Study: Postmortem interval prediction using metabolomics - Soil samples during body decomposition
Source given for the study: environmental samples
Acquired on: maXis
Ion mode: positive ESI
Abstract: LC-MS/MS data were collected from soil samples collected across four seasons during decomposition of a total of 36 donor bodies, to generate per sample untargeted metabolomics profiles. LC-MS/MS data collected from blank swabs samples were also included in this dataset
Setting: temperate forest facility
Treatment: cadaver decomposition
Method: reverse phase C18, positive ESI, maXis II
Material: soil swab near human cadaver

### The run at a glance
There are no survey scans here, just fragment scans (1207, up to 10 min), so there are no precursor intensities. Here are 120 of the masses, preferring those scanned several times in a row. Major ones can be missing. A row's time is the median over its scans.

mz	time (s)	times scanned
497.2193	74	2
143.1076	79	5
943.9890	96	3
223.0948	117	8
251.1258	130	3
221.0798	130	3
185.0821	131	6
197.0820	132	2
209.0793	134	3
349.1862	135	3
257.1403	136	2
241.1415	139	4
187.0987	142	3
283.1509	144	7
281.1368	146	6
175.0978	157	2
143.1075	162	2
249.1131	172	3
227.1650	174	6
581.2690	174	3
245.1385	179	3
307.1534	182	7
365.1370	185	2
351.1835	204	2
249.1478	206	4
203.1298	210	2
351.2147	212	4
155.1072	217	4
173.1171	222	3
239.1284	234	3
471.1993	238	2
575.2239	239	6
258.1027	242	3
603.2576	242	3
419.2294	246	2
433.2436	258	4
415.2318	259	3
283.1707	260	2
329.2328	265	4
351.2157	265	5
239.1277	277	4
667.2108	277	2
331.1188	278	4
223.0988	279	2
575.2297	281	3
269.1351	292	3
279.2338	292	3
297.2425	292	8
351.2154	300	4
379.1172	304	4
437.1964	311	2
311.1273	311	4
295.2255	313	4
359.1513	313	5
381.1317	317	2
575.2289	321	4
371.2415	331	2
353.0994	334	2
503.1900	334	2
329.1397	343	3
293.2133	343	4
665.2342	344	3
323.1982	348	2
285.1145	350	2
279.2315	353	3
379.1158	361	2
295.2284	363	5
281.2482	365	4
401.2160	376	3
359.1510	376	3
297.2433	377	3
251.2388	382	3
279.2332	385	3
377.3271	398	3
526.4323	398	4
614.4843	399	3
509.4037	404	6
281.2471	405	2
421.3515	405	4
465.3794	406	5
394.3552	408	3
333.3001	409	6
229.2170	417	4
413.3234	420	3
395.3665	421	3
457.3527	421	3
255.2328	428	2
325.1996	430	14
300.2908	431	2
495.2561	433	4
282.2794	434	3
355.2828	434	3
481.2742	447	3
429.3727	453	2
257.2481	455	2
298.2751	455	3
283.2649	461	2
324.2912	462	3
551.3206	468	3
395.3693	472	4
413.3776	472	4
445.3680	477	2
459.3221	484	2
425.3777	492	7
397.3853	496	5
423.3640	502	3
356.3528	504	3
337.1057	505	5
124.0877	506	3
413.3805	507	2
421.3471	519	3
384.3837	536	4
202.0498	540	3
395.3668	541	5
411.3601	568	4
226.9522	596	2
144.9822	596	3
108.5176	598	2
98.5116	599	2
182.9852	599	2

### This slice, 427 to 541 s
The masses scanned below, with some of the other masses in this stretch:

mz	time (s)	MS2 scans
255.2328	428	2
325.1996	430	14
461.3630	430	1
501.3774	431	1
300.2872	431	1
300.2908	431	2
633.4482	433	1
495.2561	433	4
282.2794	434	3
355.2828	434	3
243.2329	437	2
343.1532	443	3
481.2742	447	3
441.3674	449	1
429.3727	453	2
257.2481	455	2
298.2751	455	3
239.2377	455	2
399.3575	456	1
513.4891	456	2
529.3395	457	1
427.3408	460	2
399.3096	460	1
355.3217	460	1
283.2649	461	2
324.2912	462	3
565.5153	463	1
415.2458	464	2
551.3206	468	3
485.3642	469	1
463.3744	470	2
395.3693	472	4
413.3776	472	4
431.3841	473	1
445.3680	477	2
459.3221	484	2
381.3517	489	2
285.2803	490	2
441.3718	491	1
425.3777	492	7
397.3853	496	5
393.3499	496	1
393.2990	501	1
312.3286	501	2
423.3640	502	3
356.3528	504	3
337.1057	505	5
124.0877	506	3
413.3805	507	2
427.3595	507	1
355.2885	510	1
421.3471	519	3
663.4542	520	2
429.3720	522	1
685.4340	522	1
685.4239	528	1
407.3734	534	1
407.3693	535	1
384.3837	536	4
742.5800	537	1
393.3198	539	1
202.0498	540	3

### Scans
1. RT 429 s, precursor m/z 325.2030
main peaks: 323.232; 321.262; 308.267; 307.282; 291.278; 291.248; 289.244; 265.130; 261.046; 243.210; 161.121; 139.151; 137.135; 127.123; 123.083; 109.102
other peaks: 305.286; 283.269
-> By mass alone: 127.123 C7H15N2+, 109.102 C8H13+. Formula: undetermined. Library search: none.

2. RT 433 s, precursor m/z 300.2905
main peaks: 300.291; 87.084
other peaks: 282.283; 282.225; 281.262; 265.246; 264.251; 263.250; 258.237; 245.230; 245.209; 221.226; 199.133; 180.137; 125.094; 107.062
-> Ion formula probably C18H38NO2+. A better scan would help confirm this.

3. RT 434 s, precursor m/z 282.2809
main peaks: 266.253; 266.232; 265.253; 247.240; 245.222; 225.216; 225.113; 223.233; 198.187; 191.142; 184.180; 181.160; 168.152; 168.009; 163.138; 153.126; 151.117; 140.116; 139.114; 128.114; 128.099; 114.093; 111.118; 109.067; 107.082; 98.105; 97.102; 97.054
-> Ion formula C18H36NO+; adduct and structure open. A better scan would help confirm this.

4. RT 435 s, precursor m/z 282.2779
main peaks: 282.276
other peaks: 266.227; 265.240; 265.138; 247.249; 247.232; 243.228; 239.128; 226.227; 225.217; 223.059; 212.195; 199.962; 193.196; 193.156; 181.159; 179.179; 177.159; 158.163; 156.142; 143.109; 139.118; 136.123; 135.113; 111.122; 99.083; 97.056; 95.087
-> Ion formula probably C18H36NO+.

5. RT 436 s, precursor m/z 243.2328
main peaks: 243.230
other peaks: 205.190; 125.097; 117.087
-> Ion formula probably C15H31O2+.

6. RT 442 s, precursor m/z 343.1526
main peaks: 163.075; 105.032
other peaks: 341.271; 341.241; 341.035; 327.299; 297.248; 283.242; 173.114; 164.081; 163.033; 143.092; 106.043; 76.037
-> [M+H]+ of C20H22O5, probably Di(propylene glycol) dibenzoate, CC(COCC(C)OC(=O)c1ccccc1)OC(=O)c1ccccc1. A better scan would help confirm this. Confidence 0.74.
Candidates for C20H22O5 [M+H]+, with the chance of each:
- Di(propylene glycol) dibenzoate, CC(COCC(C)OC(=O)c1ccccc1)OC(=O)c1ccccc1, p=0.74
- 2-(2-benzoyloxypropoxy)propyl benzoate, CC(COC(=O)c1ccccc1)OCC(C)OC(=O)c1ccccc1, p=0.05
- 3-(3-benzoyloxypropoxy)propyl benzoate, O=C(OCCCOCCCOC(=O)c1ccccc1)c1ccccc1, p=0.04
- something else, p=0.17
Peak formulas, by exact mass:
- m/z 163.075 C10H11O2+ (piece *CC(C)OC(=O)c1ccccc1)
- m/z 105.032 C7H5O+ benzoyl

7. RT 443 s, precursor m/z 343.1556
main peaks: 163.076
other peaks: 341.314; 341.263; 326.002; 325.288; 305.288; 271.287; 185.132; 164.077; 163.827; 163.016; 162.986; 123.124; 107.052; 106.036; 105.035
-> [M+H]+ of C20H22O5; probably Di(propylene glycol) dibenzoate, CC(COCC(C)OC(=O)c1ccccc1)OC(=O)c1ccccc1 or a near isomer. Confidence 0.79. Class: Benzene and substituted derivatives. A better scan would help confirm this.
Candidates for C20H22O5 [M+H]+, with the chance of each:
- Di(propylene glycol) dibenzoate, CC(COCC(C)OC(=O)c1ccccc1)OC(=O)c1ccccc1, p=0.39
- 2-(2-benzoyloxypropoxy)propyl benzoate, CC(COC(=O)c1ccccc1)OCC(C)OC(=O)c1ccccc1, p=0.09
- 3-(3-benzoyloxypropoxy)propyl benzoate, O=C(OCCCOCCCOC(=O)c1ccccc1)c1ccccc1, p=0.08
- 2-(1-benzoyloxypropan-2-yloxy)propyl benzoate, CC(COC(=O)c1ccccc1)OC(C)COC(=O)c1ccccc1, p=0.07
- something else, p=0.37
Peak formulas, by exact mass:
- m/z 185.132 C14H17+ loss of C6H6O5
- m/z 163.076 C10H11O2+ loss of C10H12O3
- m/z 105.035 C7H5O+

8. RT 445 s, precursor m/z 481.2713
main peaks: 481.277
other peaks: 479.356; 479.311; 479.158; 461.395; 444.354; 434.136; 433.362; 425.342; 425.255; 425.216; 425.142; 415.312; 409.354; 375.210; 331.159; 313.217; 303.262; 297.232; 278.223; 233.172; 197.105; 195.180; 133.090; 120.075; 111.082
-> Ion formula probably C24H42NaO8+. Another ion of the same compound would help confirm this.

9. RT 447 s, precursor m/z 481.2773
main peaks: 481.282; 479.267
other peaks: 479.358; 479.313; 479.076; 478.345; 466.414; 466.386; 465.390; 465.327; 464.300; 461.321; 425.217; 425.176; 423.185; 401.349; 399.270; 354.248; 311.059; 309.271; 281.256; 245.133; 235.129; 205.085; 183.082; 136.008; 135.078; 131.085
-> Ion formula C24H42NaO8+; adduct and structure open. Another ion of the same compound would help confirm this.

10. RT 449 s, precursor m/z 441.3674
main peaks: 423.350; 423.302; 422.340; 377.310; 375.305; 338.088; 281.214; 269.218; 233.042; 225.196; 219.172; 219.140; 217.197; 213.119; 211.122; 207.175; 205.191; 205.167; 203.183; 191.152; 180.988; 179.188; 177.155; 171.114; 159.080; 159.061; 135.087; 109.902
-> Ion formula probably C30H49O2+. A better scan would help confirm this. Some main peaks are unassigned, so the spectrum may be mixed.

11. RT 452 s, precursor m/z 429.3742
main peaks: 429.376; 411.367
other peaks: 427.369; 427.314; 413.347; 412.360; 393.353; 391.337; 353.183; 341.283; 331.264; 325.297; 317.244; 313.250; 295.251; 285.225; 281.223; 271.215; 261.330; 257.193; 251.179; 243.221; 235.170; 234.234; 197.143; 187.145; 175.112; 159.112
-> Ion formula probably C29H49O2+. A better scan would help confirm this.

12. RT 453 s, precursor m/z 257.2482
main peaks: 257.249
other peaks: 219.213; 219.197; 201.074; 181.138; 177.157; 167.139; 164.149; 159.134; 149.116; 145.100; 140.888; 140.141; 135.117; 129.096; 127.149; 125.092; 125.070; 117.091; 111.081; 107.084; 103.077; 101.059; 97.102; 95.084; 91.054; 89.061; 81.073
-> Ion formula probably C16H33O2+.

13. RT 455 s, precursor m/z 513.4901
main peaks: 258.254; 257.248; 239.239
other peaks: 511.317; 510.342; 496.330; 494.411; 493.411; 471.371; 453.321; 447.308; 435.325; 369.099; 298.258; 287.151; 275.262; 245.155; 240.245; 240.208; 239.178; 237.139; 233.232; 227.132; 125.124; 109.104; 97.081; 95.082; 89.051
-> Ion formula probably C32H65O4+. A better scan would help confirm this. Confidence 0.90.
Peak formulas, by exact mass:
- m/z 257.248 C16H33O2+
- m/z 239.239 C16H31O+

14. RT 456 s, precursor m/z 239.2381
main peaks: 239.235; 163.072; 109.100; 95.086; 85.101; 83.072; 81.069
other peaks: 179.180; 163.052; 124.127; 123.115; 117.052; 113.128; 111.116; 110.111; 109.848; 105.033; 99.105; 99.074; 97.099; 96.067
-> C16H31O+; most likely C16H32O2 as [M+H-H2O]+. No structure assigned. Confidence 0.85. Class: Fatty Acyls. A better scan would help confirm this.
Candidates for C16H32O2 [M+H-H2O]+, with the chance of each:
- Palmitic acid, CCCCCCCCCCCCCCCC(=O)O, p=0.42
- 2,3-dimethyltetradecanoic acid, CCCCCCCCCCCC(C)C(C)C(=O)O, p=0.03
- something else, p=0.55
Peak formulas, by exact mass:
- m/z 239.235 C16H31O+ precursor
- m/z 179.180 C13H23+ loss of C3H8O
- m/z 123.115 C9H15+ loss of C7H16O
- m/z 111.116 C8H15+ loss of C8H16O
- m/z 109.100 C8H13+ loss of C8H18O
- m/z 95.086 C7H11+ loss of C9H20O
- m/z 85.101 C6H13+ loss of C10H18O
- m/z 81.069 C6H9+ loss of C10H22O

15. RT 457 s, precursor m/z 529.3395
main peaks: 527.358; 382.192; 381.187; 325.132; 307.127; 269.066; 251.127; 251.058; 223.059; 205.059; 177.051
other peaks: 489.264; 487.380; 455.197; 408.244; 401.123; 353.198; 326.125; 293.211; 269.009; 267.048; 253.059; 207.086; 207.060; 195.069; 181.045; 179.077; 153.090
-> Formula: undetermined. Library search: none.

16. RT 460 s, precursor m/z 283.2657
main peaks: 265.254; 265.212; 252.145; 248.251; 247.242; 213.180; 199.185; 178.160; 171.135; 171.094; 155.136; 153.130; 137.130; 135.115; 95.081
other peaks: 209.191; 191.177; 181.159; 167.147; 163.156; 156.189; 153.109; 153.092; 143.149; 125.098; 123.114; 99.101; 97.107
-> Ion formula C18H35O2+; adduct and structure open. A better scan would help confirm this. Some main peaks are unassigned, so the spectrum may be mixed.

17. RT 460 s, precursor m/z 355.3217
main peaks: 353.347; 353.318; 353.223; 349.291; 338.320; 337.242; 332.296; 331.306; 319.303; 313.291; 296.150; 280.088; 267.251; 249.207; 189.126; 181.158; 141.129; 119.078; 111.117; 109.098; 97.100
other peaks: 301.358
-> Losses from the precursor: 2 H2O to 319.303. By mass alone: 141.129 C9H17O+, 111.117 C8H15+, 97.100 C7H13+. Formula: undetermined. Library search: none.

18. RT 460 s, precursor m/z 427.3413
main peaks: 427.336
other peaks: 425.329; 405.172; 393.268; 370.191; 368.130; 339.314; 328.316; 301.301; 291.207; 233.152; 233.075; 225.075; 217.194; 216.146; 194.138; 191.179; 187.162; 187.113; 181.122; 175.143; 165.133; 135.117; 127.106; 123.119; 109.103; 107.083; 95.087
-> By mass alone: 135.117 C10H15+, 123.119 C9H15+, 109.103 C8H13+, 95.087 C7H11+. Formula: undetermined. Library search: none.

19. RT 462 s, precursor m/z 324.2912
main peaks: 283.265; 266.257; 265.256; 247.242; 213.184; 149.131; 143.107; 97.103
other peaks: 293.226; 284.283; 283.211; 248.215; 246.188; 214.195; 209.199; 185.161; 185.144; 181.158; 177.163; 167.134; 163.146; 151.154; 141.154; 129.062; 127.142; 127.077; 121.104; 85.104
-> Ion formula probably C20H38NO2+. A better scan would help confirm this. Some main peaks are unassigned, so the spectrum may be mixed.

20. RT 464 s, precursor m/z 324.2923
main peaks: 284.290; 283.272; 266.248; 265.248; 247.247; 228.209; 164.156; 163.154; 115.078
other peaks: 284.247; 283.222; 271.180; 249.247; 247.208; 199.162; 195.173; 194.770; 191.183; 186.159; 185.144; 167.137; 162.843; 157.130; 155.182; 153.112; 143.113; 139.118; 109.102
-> Ion formula probably C20H38NO2+. A better scan would help confirm this. Some main peaks are unassigned, so the spectrum may be mixed.

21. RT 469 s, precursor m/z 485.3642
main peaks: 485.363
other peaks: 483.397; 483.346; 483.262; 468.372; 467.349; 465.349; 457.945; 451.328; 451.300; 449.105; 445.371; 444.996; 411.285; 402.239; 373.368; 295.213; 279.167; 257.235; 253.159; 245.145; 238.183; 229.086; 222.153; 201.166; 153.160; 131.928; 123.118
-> Ion formula probably C31H49O4+. A better scan would help confirm this.

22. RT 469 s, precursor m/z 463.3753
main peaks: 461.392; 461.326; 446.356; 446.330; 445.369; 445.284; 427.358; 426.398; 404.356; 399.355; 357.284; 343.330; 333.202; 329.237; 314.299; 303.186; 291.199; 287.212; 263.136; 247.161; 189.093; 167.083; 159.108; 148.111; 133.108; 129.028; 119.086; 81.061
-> Ion formula probably C29H51O4+. Some main peaks are unassigned, so the spectrum may be mixed.

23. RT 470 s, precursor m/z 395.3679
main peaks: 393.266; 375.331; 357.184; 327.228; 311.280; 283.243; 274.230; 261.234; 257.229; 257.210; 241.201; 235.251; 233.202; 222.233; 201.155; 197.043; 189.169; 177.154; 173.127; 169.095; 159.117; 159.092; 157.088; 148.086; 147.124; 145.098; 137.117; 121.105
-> Ion formula probably C29H47+. Another ion of the same compound would help confirm this. Some main peaks are unassigned, so the spectrum may be mixed.

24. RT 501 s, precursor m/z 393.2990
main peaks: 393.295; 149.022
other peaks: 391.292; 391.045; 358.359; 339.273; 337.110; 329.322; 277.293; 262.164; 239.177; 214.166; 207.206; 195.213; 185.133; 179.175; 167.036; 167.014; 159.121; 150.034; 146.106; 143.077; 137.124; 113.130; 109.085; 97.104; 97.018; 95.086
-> Ion formula probably C24H41O4+.

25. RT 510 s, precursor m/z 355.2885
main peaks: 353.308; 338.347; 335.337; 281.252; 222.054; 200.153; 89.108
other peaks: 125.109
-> By mass alone: 125.109 C7H13N2+, 89.108 C4H13N2+. Formula: undetermined. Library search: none.

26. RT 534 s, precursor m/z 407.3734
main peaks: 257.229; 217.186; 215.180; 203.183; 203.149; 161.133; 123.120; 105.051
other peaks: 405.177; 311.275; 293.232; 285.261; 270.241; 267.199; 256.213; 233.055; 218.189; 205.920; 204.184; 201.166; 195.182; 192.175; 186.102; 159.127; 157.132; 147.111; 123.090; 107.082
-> Formula: undetermined. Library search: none.

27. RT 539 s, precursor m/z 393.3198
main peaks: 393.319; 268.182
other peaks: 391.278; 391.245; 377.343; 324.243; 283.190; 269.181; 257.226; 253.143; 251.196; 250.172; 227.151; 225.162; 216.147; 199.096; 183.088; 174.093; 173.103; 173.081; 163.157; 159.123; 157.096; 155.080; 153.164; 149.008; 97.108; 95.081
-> By mass alone: 163.157 C6H19N4O+, 153.164 C11H21+. Formula: undetermined. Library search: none.

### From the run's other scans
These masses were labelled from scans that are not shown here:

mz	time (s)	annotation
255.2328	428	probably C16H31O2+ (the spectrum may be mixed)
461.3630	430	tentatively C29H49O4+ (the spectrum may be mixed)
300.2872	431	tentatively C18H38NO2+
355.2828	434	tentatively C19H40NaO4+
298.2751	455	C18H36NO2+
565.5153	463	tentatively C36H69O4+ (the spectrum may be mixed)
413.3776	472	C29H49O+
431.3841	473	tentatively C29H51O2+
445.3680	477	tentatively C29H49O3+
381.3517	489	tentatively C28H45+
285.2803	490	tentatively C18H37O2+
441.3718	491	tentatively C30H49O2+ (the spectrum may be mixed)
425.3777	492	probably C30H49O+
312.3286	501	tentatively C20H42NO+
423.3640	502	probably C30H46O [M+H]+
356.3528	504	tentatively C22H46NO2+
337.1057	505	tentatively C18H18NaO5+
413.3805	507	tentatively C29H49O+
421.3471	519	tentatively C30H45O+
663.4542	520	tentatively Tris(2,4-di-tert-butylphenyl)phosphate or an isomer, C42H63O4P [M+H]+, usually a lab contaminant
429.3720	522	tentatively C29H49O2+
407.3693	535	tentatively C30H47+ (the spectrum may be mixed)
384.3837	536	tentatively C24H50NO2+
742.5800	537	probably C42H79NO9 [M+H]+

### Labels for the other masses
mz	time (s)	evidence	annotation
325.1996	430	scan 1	unlabelled
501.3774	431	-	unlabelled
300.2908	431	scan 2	tentatively C18H38NO2+
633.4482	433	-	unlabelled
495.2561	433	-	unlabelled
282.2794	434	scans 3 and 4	probably C18H36NO+
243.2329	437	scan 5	tentatively C15H31O2+
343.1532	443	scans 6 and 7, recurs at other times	likely Di(propylene glycol) dibenzoate, C20H22O5 [M+H]+, usually a lab contaminant (perhaps background, or a peak's tail)
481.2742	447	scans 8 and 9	tentatively C24H42NaO8+
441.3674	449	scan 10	tentatively C30H49O2+ (the spectrum may be mixed)
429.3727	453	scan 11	tentatively C29H49O2+
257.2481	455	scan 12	tentatively C16H33O2+
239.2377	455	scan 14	probably C16H32O2 [M+H-H2O]+
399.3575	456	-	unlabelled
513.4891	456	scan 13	tentatively C32H65O4+
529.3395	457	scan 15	unlabelled
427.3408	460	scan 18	unlabelled
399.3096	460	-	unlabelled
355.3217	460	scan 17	unlabelled
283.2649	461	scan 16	probably C18H35O2+ (the spectrum may be mixed)
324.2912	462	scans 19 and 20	tentatively C20H38NO2+ (the spectrum may be mixed)
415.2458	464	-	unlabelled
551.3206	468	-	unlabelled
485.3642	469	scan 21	tentatively C31H49O4+
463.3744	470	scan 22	tentatively C29H51O4+ (the spectrum may be mixed)
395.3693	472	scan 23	tentatively C29H47+ (the spectrum may be mixed)
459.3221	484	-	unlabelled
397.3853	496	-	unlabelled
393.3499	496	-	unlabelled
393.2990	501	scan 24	tentatively C24H41O4+
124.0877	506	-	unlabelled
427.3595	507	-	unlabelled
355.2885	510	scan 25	unlabelled
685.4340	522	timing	probably [M+Na]+ of the molecule that gives 663.4542 (tentatively Tris(2,4-di-tert-butylphenyl)phosphate or an isomer), usually a lab contaminant
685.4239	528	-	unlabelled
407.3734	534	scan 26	unlabelled
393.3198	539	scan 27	unlabelled
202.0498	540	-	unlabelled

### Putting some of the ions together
- At 520 s, 2 masses probably come from one molecule, tentatively Tris(2,4-di-tert-butylphenyl)phosphate or an isomer (C42H63O4P), usually a lab contaminant: 663.4542 [M+H]+ and 685.4340 [M+Na]+.